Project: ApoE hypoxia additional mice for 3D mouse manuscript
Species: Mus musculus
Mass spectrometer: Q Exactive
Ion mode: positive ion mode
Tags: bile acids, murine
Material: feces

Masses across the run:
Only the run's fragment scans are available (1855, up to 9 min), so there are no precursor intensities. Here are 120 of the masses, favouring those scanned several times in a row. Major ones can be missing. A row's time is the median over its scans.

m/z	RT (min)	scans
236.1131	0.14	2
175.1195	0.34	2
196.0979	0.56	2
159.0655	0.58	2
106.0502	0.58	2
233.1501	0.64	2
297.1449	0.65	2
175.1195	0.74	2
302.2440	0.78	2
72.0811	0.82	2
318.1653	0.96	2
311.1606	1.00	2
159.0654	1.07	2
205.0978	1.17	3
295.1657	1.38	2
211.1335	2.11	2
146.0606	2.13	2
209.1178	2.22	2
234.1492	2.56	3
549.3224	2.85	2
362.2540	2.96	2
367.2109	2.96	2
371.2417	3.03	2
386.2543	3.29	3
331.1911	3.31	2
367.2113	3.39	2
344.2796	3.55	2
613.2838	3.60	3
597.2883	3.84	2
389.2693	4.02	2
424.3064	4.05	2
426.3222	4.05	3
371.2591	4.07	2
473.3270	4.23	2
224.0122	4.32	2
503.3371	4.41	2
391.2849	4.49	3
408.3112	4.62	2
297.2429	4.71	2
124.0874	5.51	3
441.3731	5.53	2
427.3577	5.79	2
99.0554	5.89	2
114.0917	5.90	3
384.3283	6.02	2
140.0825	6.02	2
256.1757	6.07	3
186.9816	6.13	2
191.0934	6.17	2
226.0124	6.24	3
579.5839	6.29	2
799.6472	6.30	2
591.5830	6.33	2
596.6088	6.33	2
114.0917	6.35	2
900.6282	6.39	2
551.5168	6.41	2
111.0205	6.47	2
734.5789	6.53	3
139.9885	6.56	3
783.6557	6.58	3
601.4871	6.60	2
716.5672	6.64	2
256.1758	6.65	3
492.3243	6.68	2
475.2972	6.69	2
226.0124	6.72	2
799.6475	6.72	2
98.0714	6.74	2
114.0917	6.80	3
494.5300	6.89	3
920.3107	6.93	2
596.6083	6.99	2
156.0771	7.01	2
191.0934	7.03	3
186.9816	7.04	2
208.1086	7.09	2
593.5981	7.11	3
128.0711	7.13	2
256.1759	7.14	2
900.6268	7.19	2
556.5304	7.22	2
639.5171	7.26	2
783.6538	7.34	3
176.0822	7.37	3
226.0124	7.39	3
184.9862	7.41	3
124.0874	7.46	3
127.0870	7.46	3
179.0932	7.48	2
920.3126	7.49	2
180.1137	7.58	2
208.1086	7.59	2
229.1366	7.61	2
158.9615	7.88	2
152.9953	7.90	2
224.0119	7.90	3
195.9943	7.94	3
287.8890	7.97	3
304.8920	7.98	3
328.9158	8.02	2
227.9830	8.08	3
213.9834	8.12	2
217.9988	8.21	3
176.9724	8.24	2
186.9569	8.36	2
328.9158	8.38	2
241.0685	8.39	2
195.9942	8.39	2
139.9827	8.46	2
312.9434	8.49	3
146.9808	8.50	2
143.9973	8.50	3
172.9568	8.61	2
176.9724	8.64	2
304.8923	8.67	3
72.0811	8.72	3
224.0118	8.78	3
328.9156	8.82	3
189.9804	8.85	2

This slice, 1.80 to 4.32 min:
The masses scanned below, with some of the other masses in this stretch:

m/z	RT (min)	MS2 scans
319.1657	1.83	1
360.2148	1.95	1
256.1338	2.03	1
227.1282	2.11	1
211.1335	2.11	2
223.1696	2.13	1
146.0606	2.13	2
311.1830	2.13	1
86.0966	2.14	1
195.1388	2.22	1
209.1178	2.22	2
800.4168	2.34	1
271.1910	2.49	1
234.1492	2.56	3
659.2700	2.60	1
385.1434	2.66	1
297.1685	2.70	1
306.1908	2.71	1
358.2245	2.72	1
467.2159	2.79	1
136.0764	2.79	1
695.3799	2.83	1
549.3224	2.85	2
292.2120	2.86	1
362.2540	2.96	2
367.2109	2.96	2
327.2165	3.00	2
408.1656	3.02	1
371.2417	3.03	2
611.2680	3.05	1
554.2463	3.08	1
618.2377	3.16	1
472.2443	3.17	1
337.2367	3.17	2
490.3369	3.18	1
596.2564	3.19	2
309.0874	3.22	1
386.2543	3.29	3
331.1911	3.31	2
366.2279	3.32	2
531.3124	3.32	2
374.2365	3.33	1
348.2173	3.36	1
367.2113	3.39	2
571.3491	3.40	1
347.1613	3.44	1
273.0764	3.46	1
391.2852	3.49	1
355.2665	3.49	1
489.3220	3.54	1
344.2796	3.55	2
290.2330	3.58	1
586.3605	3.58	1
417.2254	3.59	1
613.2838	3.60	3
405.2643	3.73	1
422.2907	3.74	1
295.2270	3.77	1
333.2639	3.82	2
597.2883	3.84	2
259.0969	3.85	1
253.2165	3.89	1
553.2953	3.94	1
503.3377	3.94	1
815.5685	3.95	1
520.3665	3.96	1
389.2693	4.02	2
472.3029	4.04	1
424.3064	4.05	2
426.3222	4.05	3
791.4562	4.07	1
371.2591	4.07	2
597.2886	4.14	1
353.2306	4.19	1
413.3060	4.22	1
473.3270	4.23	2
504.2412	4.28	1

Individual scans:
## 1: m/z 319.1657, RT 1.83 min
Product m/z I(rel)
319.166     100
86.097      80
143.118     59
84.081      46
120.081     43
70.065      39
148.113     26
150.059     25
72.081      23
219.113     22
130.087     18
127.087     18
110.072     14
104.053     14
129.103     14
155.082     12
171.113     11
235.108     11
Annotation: Best ion formula, uncertain: C17H23N2O4+. This spectrum alone may not be enough to confirm it. Estimated probability 0.73.
Assigned peaks:
  70.065: C4H8N+
  72.081: C4H10N+
  84.081: C5H10N+
  86.097: C5H12N+
  120.081: C8H10N+ (C9H13NO4 lost)
  127.087: C6H11N2O+ (C11H12O3 lost)
  129.103: C6H13N2O+ (C11H10O3 lost)
  130.087: C6H12NO2+ (C11H11NO2 lost)
  143.118: C7H15N2O+ (C10H8O3 lost)
  148.113: C10H14N+ (C7H9NO4 lost)
  155.082: C7H11N2O2+ (C10H12O2 lost)
  171.113: C8H15N2O2+ (C9H8O2 lost)
  219.113: C12H15N2O2+ (C5H8O2 lost)
  235.108: C12H15N2O3+ (C5H8O lost)
  319.166: C17H23N2O4+ precursor

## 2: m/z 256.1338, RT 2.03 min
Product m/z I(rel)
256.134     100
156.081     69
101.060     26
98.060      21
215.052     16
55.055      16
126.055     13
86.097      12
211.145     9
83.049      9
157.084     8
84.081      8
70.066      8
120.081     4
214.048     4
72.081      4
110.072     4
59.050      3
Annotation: C16H18NO2+; most likely C16H18NO2 as [M]+. No structure assigned. Estimated probability 0.89.
Assigned peaks:
  55.055: C4H7+
  59.050: C3H7O+ (C13H11NO lost)
  70.066: C4H8N+ (C12H10O2 lost)
  72.081: C4H10N+ (C12H8O2 lost)
  83.049: C5H7O+ (C11H11NO lost)
  84.081: C5H10N+ (C11H8O2 lost)
  86.097: C5H12N+ (C11H6O2 lost)
  98.060: C5H8NO+ (C11H10O lost)
  101.060: C5H9O2+ (C11H9N lost)
  120.081: C8H10N+ (C8H8O2 lost)
  126.055: C6H8NO2+ (C10H10 lost)
  156.081: C11H10N+ (C5H8O2 lost)
  256.134: C16H18NO2+ precursor
Possible structures for C16H18NO2 [M]+ (probability):
  O=C(O)CCCC[n+]1ccc(-c2ccccc2)cc1 (in silico) (0.20)
  something else (0.80)

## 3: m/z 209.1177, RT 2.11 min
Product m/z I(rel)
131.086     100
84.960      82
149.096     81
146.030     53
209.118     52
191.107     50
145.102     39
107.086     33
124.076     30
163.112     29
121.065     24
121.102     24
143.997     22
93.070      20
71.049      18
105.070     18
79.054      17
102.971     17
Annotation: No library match. No formula scored well. Losses from the precursor: H2O to 191.107, CH2O2 to 163.112, C2H4O2 to 149.096, CH2O2 + H2O to 145.102. Small ions: 163.112 C11H15O+, 149.096 C10H13O+, 145.102 C11H13+, 131.086 C10H11+, 121.102 C9H13+, 121.065 C8H9O+, 107.086 C8H11+, 105.070 C8H9+, 93.070 C7H9+, 79.054 C6H7+, 71.049 C4H7O+.

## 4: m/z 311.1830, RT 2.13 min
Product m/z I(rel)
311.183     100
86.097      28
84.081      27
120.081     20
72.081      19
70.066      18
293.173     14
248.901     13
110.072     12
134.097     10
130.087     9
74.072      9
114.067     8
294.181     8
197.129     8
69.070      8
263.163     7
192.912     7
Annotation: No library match. Tentative formulas, best first: C13H23N6O3+, score 0.83. Assuming C13H23N6O3+: peaks explained: 293.173 C13H21N6O2+, 263.163 C12H19N6O+, 197.129 C10H17N2O2+, 134.097 C9H12N+, 130.087 C6H12NO2+, 120.081 C8H10N+, 114.067 C4H8N3O+, 110.072 C5H8N3+, 86.097 C5H12N+, 84.081 C5H10N+, 72.081 C4H10N+, 70.066 C4H8N+, 69.070 C5H9+. Losses from the precursor: H2O to 293.173.

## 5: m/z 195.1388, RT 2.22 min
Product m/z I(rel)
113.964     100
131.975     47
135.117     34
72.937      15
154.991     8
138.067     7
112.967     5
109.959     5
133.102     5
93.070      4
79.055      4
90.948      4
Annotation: C12H19O2+; most likely C12H18O2 as [M+H]+. No structure assigned. Much of the strong signal is not assigned to this ion.

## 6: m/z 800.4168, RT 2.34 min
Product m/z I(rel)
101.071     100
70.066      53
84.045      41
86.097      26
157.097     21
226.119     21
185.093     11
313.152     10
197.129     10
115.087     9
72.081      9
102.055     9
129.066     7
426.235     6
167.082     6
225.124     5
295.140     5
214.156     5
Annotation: C34H58N9O13+; most likely C34H57N9O13 as [M+H]+. No structure assigned. Estimated probability 0.77.
Assigned peaks:
  70.066: C4H8N+
  72.081: C4H10N+
  84.045: C4H6NO+
  86.097: C5H12N+
  101.071: C4H9N2O+
  102.055: C4H8NO2+
  115.087: C5H11N2O+
  129.066: C5H9N2O2+
  157.097: C7H13N2O2+
  167.082: C8H11N2O2+
  185.093: C8H13N2O3+
  197.129: C10H17N2O2+
  214.156: C10H20N3O2+
  225.124: C11H17N2O3+
  226.119: C10H16N3O3+
  313.152: C13H21N4O5+

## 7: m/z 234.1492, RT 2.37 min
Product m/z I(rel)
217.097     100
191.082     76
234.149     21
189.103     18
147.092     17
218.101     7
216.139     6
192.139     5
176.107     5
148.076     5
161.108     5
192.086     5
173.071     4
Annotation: The ion is C14H20NO2+. This scan alone may not settle the call. Much of the strong signal is not assigned to this ion.

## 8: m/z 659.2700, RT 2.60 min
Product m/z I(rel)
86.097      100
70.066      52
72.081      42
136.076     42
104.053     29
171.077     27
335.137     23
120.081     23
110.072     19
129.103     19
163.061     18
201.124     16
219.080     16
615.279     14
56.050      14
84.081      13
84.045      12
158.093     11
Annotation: Best ion formula, uncertain: C33H40N4NaO9+. This ion alone may not settle the call. Estimated probability 0.71.
Assigned peaks:
  56.050: C3H6N+
  70.066: C4H8N+
  72.081: C4H10N+
  84.045: C4H6NO+
  84.081: C5H10N+
  86.097: C5H12N+
  110.072: C5H8N3+
  120.081: C8H10N+
  129.103: C6H13N2O+
  136.076: C8H10NO+
  158.093: C6H12N3O2+
  163.061: C6H11O5+
  171.077: C7H11N2O3+
  201.124: C9H17N2O3+
  219.080: C16H11O+
  615.279: C32H40N4NaO7+ (CO2 lost)

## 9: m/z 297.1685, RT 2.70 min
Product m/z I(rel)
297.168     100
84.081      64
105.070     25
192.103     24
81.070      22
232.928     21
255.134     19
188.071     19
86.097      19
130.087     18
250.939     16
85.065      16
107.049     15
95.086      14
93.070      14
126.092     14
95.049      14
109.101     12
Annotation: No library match. No formula scored well. Small ions: 130.087 C6H12NO2+, 126.092 C7H12NO+, 109.101 C8H13+, 107.049 C7H7O+, 105.070 C8H9+, 95.086 C7H11+, 95.049 C6H7O+, 93.070 C7H9+, 86.097 C5H12N+, 85.065 C5H9O+, 84.081 C5H10N+, 81.070 C6H9+.

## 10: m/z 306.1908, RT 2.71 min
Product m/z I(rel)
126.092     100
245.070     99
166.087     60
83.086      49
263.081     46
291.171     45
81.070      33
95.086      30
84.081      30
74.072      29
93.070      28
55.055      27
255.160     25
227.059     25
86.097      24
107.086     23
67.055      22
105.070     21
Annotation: Best ion formula, uncertain: C14H28NO6+. This spectrum alone may not be enough to confirm it. Estimated probability 0.53.
Assigned peaks:
  55.055: C4H7+
  67.055: C5H7+
  81.070: C6H9+
  83.086: C6H11+
  84.081: C5H10N+
  86.097: C5H12N+
  93.070: C7H9+
  95.086: C7H11+
  105.070: C8H9+
  107.086: C8H11+
  126.092: C7H12NO+ (C7H16O5 lost)
  166.087: C9H12NO2+

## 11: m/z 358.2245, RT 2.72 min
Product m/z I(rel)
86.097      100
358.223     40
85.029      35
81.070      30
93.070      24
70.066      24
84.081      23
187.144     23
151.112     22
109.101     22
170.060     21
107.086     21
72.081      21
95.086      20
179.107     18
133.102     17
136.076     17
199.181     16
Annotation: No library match. No formula scored well. Small ions: 151.112 C10H15O+, 136.076 C8H10NO+, 133.102 C10H13+, 109.101 C8H13+, 107.086 C8H11+, 95.086 C7H11+, 93.070 C7H9+, 86.097 C5H12N+, 85.029 C4H5O2+, 84.081 C5H10N+, 81.070 C6H9+, 72.081 C4H10N+, 70.066 C4H8N+.

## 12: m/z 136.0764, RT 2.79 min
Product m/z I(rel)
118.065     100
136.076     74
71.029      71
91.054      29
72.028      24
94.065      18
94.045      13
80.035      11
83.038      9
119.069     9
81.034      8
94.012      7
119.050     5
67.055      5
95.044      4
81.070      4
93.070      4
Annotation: Best ion formula, uncertain: C8H10NO+. This scan alone may not settle the call. Estimated probability 0.85.
Assigned peaks:
  67.055: C5H7+ (C3H3NO lost)
  81.034: C5H5O+ (C3H5N lost)
  81.070: C6H9+ (C2HNO lost)
  91.054: C7H7+ (CH3NO lost)
  93.070: C7H9+ (HNCO lost)
  94.065: C6H8N+ (C2H2O lost)
  118.065: C8H8N+ (H2O lost)
  119.050: C8H7O+ (NH3 lost)
  136.076: C8H10NO+ precursor

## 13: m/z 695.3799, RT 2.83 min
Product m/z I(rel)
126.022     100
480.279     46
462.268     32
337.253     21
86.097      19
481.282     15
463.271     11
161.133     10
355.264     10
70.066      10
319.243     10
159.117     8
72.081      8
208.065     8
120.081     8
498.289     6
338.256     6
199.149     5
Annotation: C32H59N2O12S+; most likely C32H55NO12S as [M+NH4]+. No structure assigned. Estimated probability 0.87. Likely class: Steroids and steroid derivatives.
Assigned peaks:
  70.066: C4H8N+
  72.081: C4H10N+
  86.097: C5H12N+
  120.081: C8H10N+
  126.022: C2H8NO3S+
  159.117: C12H15+
  161.133: C12H17+
  199.149: C15H19+
  208.065: C7H14NO4S+
  355.264: C24H35O2+
  498.289: C26H44NO6S+ (C6H15NO6 lost)

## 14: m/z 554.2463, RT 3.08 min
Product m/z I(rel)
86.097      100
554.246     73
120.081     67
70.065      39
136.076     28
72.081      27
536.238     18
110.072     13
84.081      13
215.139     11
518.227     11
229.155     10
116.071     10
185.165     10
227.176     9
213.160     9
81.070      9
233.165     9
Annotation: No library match. Tentative formulas, best first: C24H36N5O10+, score 0.14. Losses from the precursor: H2O to 536.238, 2 H2O to 518.227. Small ions: 136.076 C8H10NO+, 120.081 C8H10N+, 116.071 C5H10NO2+, 110.072 C5H8N3+, 86.097 C5H12N+, 84.081 C5H10N+, 81.070 C6H9+, 72.081 C4H10N+, 70.065 C4H8N+.

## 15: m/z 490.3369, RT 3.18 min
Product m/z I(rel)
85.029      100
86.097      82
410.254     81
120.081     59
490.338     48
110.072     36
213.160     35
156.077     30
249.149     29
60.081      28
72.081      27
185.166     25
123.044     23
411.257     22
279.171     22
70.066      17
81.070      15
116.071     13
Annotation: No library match. No formula scored well. Small ions: 156.077 C6H10N3O2+, 123.044 C7H7O2+, 120.081 C8H10N+, 116.071 C5H10NO2+, 110.072 C5H8N3+, 86.097 C5H12N+, 85.029 C4H5O2+, 81.070 C6H9+, 72.081 C4H10N+, 70.066 C4H8N+, 60.081 C3H10N+.

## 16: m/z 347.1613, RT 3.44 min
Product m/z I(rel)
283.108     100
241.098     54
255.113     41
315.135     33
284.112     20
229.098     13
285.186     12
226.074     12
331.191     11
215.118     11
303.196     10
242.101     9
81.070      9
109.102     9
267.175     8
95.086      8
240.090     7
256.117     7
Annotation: C18H23N2O5+; most likely C18H22N2O5 as [M+H]+. No structure assigned. Estimated probability 0.89.
Assigned peaks:
  81.070: C6H9+
  95.086: C7H11+
  109.102: C8H13+
  215.118: C13H15N2O+ (C5H8O4 lost)
  226.074: C13H10N2O2+•
  229.098: C13H13N2O2+ (C5H10O3 lost)
  241.098: C14H13N2O2+ (C4H10O3 lost)
  255.113: C15H15N2O2+ (C3H8O3 lost)
  283.108: C16H15N2O3+
  315.135: C17H19N2O4+ (CH4O lost)

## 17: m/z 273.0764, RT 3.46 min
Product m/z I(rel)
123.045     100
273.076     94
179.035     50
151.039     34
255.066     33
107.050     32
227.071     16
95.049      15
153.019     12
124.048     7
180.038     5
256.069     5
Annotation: [M+H]+ of C15H12O5; best candidate, uncertain: BIDD:ER0071, O=C1c2c(O)cc(O)cc2OCC1c1ccc(O)cc1. Estimated probability 0.52. Likely class: Isoflavonoids.
Assigned peaks:
  95.049: C6H7O+ (C9H6O4 lost)
  107.050: C7H7O+ (C8H6O4 lost)
  123.045: C7H7O2+ (C8H6O3 lost)
  151.039: C8H7O3+ (C7H6O2 lost)
  153.019: C7H5O4+ (C8H8O lost)
  179.035: C9H7O4+ (C6H6O lost)
  227.071: C14H11O3+ (CH2O2 lost)
  255.066: C15H11O4+ (H2O lost)
  273.076: C15H13O5+ precursor
Possible structures for C15H12O5 [M+H]+ (probability):
  BIDD:ER0071, O=C1c2c(O)cc(O)cc2OCC1c1ccc(O)cc1 (0.52)
  6-Hydroxydihydrodaidzein, O=C1c2cc(O)c(O)cc2OCC1c1ccc(O)cc1 (0.18)
  8-Hydroxydihydrodaidzein, O=C1c2ccc(O)c(O)c2OCC1c1ccc(O)cc1 (0.05)
  7,8-dihydroxy-3-(4-hydroxyphenyl)-3,4-dihydrochromen-2-one, O=C1Oc2c(ccc(O)c2O)CC1c1ccc(O)cc1 (0.04)
  something else (0.21)

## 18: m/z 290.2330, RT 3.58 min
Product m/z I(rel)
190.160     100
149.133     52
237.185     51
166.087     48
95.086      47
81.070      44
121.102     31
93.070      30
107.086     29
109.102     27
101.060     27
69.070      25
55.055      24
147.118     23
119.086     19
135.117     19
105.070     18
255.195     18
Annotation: Best ion formula, uncertain: C15H32NO4+. Estimated probability 0.70.
Assigned peaks:
  55.055: C4H7+
  69.070: C5H9+
  81.070: C6H9+
  93.070: C7H9+
  95.086: C7H11+
  101.060: C5H9O2+ (C10H23NO2 lost)
  105.070: C8H9+
  107.086: C8H11+
  109.102: C8H13+
  119.086: C9H11+
  121.102: C9H13+
  135.117: C10H15+
  147.118: C11H15+
  149.133: C11H17+
  190.160: C13H20N+
  237.185: C15H25O2+ (2 H2O + NH3 lost)
  255.195: C15H27O3+ (H2O + NH3 lost)

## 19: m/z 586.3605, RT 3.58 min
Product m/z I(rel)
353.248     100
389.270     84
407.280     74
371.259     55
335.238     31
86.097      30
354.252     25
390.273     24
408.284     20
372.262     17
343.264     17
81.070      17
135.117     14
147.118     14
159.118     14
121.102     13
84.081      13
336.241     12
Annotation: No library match. No formula scored well. Small ions: 159.118 C12H15+, 147.118 C11H15+, 135.117 C10H15+, 121.102 C9H13+, 86.097 C5H12N+, 84.081 C5H10N+, 81.070 C6H9+.

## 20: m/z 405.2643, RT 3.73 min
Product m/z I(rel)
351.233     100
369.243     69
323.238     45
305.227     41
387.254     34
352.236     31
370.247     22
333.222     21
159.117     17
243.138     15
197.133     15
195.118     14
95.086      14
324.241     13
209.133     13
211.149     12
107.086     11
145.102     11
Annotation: Neutral formula C24H36O5 ([M+H]+); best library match 3a-7,12-diketo-cholanic-acid, SMILES CC(CCC(=O)O)C1CCC2C3C(=O)CC4CC(O)CCC4(C)C3CC(=O)C12C. Belongs to Lipids and lipid-like molecules / Steroids and steroid derivatives.
Assigned peaks:
  95.086: C7H11+
  107.086: C8H11+
  145.102: C11H13+
  159.117: C12H15+
  195.118: C15H15+
  197.133: C15H17+
  209.133: C16H17+
  211.149: C16H19+ (C8H18O5 lost)
  243.138: C16H19O2+ (C8H18O3 lost)
  305.227: C23H29+
  323.238: C23H31O+
  333.222: C24H29O+
  351.233: C24H31O2+ (3 H2O lost)
  369.243: C24H33O3+ (2 H2O lost)
  387.254: C24H35O4+ (H2O lost)

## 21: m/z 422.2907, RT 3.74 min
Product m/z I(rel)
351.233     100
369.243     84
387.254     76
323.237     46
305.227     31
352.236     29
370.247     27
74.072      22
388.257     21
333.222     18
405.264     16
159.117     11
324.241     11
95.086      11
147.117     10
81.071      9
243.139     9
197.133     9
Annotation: Comes out with scan 20, and together they fit one molecule, C24H36O5, as [M+H]+ there and [M+NH4]+ here. [M+NH4]+ of C24H36O5; a weak lead is 3a-7,12-diketo-cholanic-acid, CC(CCC(=O)O)C1CCC2C3C(=O)CC4CC(O)CCC4(C)C3CC(=O)C12C or something close to it. Estimated probability 0.64. Likely class: Steroids and steroid derivatives.
Assigned peaks:
  81.071: C6H9+
  95.086: C7H11+
  147.117: C11H15+
  159.117: C12H15+
  197.133: C15H17+
  305.227: C23H29+
  323.237: C23H31O+
  333.222: C24H29O+
  351.233: C24H31O2+
  369.243: C24H33O3+ (2 H2O + NH3 lost)
  387.254: C24H35O4+ (H2O + NH3 lost)
  405.264: C24H37O5+ (NH3 lost)
Possible structures for C24H36O5 [M+NH4]+ (probability):
  3a-7,12-diketo-cholanic-acid, CC(CCC(=O)O)C1CCC2C3C(=O)CC4CC(O)CCC4(C)C3CC(=O)C12C (0.34)
  3alpha-Hydroxy-1,7-dioxo-5beta-cholan-24-oic Acid, CC(CCC(=O)O)C1CCC2C3C(=O)CC4CC(O)CC(=O)C4(C)C3CCC12C (0.05)
  CC(CCC(=O)O)C1CCC2C3CC(=O)C4CC(=O)CCC4(C)C3CC(O)C12C (0.03)
  something else (0.58)

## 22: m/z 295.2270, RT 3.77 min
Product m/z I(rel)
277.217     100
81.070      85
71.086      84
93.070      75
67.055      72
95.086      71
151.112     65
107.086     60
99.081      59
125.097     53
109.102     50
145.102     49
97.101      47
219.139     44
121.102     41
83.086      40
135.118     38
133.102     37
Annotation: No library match. No formula scored well. Losses from the precursor: H2O to 277.217. Small ions: 151.112 C10H15O+, 135.118 C10H15+, 133.102 C10H13+, 125.097 C8H13O+, 121.102 C9H13+, 109.102 C8H13+, 107.086 C8H11+, 99.081 C6H11O+, 97.101 C7H13+, 95.086 C7H11+, 93.070 C7H9+, 83.086 C6H11+, 81.070 C6H9+, 71.086 C5H11+, 67.055 C5H7+.

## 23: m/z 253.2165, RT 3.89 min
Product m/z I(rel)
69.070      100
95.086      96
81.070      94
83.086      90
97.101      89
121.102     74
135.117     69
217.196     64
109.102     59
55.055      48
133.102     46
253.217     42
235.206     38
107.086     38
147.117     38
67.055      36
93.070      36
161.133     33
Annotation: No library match. No formula scored well. Losses from the precursor: H2O to 235.206, 2 H2O to 217.196. Small ions: 135.117 C10H15+, 121.102 C9H13+, 109.102 C8H13+, 107.086 C8H11+, 97.101 C7H13+, 95.086 C7H11+, 93.070 C7H9+, 83.086 C6H11+, 81.070 C6H9+, 69.070 C5H9+, 67.055 C5H7+, 55.055 C4H7+.

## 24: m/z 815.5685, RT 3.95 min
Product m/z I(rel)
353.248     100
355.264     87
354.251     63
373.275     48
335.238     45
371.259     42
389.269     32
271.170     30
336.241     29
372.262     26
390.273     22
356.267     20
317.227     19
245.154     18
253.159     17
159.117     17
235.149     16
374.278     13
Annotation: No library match. No formula scored well. Small ions: 159.117 C12H15+.

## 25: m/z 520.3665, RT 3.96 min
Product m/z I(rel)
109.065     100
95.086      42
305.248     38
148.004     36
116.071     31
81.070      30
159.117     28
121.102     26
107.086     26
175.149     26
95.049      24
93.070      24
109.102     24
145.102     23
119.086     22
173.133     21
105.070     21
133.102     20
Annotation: Best ion formula, uncertain: C30H50NO6+. Estimated probability 0.78.
Assigned peaks:
  81.070: C6H9+
  93.070: C7H9+
  95.049: C6H7O+
  95.086: C7H11+
  105.070: C8H9+
  107.086: C8H11+
  109.065: C7H9O+
  109.102: C8H13+
  119.086: C9H11+
  121.102: C9H13+
  133.102: C10H13+
  145.102: C11H13+
  159.117: C12H15+
  173.133: C13H17+
  175.149: C13H19+
  305.248: C20H33O2+

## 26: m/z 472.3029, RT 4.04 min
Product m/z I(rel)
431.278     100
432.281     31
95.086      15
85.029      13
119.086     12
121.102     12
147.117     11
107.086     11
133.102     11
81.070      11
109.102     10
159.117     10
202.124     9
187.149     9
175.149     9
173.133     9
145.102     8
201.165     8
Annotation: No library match. No formula scored well. Small ions: 173.133 C13H17+, 159.117 C12H15+, 147.117 C11H15+, 145.102 C11H13+, 133.102 C10H13+, 121.102 C9H13+, 119.086 C9H11+, 109.102 C8H13+, 107.086 C8H11+, 95.086 C7H11+, 85.029 C4H5O2+, 81.070 C6H9+.

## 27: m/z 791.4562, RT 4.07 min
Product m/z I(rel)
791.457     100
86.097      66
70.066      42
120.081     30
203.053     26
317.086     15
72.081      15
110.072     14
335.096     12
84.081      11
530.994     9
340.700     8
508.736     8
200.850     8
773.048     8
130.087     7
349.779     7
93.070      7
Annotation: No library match. No formula scored well. Small ions: 130.087 C6H12NO2+, 120.081 C8H10N+, 110.072 C5H8N3+, 93.070 C7H9+, 86.097 C5H12N+, 84.081 C5H10N+, 72.081 C4H10N+, 70.066 C4H8N+.

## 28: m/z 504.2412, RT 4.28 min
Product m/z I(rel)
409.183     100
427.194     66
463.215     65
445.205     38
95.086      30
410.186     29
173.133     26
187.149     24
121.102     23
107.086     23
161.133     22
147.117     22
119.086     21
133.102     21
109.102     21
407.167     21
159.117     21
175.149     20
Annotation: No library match. Tentative formulas, best first: C18H38N3O13+, score 0.14. Small ions: 173.133 C13H17+, 161.133 C12H17+, 159.117 C12H15+, 147.117 C11H15+, 133.102 C10H13+, 121.102 C9H13+, 119.086 C9H11+, 109.102 C8H13+, 107.086 C8H11+, 95.086 C7H11+.

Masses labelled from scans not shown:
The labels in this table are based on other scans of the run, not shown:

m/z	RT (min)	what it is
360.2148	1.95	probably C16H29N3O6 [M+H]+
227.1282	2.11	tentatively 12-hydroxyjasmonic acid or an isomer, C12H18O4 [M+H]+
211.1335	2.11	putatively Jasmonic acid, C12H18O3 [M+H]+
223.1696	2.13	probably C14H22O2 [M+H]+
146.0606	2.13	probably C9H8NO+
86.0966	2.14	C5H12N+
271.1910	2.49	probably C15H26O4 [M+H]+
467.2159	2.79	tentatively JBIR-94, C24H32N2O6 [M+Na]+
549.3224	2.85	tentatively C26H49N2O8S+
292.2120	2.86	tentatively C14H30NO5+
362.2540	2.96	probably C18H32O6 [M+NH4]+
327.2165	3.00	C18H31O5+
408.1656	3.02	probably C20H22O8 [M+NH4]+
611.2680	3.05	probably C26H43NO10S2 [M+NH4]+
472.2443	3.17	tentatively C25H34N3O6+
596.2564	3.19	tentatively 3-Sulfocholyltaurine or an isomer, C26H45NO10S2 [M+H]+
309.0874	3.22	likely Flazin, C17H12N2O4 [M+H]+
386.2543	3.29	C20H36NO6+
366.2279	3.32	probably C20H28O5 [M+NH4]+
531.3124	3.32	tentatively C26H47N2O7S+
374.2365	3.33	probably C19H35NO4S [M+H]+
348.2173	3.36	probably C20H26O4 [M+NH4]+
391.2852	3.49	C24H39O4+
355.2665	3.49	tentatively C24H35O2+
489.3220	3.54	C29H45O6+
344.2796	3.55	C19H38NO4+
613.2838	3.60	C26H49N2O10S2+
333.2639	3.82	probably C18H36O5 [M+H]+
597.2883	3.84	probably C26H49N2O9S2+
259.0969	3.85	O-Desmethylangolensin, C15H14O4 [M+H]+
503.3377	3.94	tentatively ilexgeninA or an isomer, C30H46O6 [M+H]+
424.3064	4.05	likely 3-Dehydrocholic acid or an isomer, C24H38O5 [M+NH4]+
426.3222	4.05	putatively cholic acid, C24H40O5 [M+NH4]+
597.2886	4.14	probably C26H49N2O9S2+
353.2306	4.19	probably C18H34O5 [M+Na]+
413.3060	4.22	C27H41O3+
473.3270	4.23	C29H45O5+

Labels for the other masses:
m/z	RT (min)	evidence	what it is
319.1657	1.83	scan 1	tentatively C17H23N2O4+
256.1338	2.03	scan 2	probably C16H18NO2 [M]+
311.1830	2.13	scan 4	not assigned
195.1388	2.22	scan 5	probably C12H18O2 [M+H]+ (the spectrum may be mixed)
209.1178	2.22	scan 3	not assigned
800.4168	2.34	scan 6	probably C34H57N9O13 [M+H]+
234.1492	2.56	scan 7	probably C14H20NO2+ (the spectrum may be mixed)
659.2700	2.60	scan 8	tentatively C33H40N4NaO9+
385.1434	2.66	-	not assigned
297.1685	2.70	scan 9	not assigned
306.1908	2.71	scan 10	tentatively C14H28NO6+
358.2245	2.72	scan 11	not assigned
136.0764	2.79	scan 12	tentatively C8H10NO+
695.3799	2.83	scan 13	probably C32H55NO12S [M+NH4]+
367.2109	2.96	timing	probably [M+Na]+ of the molecule that gives 362.2540 (C18H32O6)
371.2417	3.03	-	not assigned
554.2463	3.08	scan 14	not assigned
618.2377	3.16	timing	probably [M+Na]+ of the molecule that gives 596.2564 (tentatively 3-Sulfocholyltaurine or an isomer)
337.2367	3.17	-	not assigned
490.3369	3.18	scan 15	not assigned
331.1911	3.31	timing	probably [M+H-H2O]+ of the molecule that gives 366.2279 (C20H28O5)
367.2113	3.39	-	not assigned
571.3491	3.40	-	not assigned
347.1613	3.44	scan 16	probably C18H22N2O5 [M+H]+
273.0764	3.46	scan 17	tentatively BIDD:ER0071, C15H12O5 [M+H]+
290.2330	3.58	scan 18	tentatively C15H32NO4+
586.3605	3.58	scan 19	not assigned
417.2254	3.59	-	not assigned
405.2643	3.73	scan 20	putatively 3a-7,12-diketo-cholanic-acid, C24H36O5 [M+H]+
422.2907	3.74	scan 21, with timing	probably [M+NH4]+ of the molecule that gives 405.2643 (putatively 3a-7,12-diketo-cholanic-acid)
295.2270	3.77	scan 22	not assigned
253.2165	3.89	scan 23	not assigned
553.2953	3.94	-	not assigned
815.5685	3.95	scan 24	not assigned
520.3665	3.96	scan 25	tentatively C30H50NO6+
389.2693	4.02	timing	probably [M+H-H2O]+ of the molecule that gives 424.3064 (likely 3-Dehydrocholic acid or an isomer)
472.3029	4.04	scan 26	not assigned
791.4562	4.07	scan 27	not assigned
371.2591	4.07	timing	probably [M+H-2H2O]+ of the molecule that gives 424.3064 (likely 3-Dehydrocholic acid or an isomer)
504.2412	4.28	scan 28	not assigned

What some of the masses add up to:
- At 2.96 min, 2 masses probably come from one molecule, C18H32O6: 362.2540 [M+NH4]+ and 367.2109 [M+Na]+.
- At 3.19 min, 2 masses probably come from one molecule, tentatively 3-Sulfocholyltaurine or an isomer (C26H45NO10S2): 596.2564 [M+H]+ and 618.2377 [M+Na]+.
- At 3.32 min, 2 masses probably come from one molecule, C20H28O5: 366.2279 [M+NH4]+ and 331.1911 [M+H-H2O]+.
- At 3.73 min, 2 masses probably come from one molecule, putatively 3a-7,12-diketo-cholanic-acid (C24H36O5): 405.2643 [M+H]+ and 422.2907 [M+NH4]+.
- At 4.05 min, 3 masses probably come from one molecule, likely 3-Dehydrocholic acid or an isomer (C24H38O5): 424.3064 [M+NH4]+, 389.2693 [M+H-H2O]+ and 371.2591 [M+H-2H2O]+.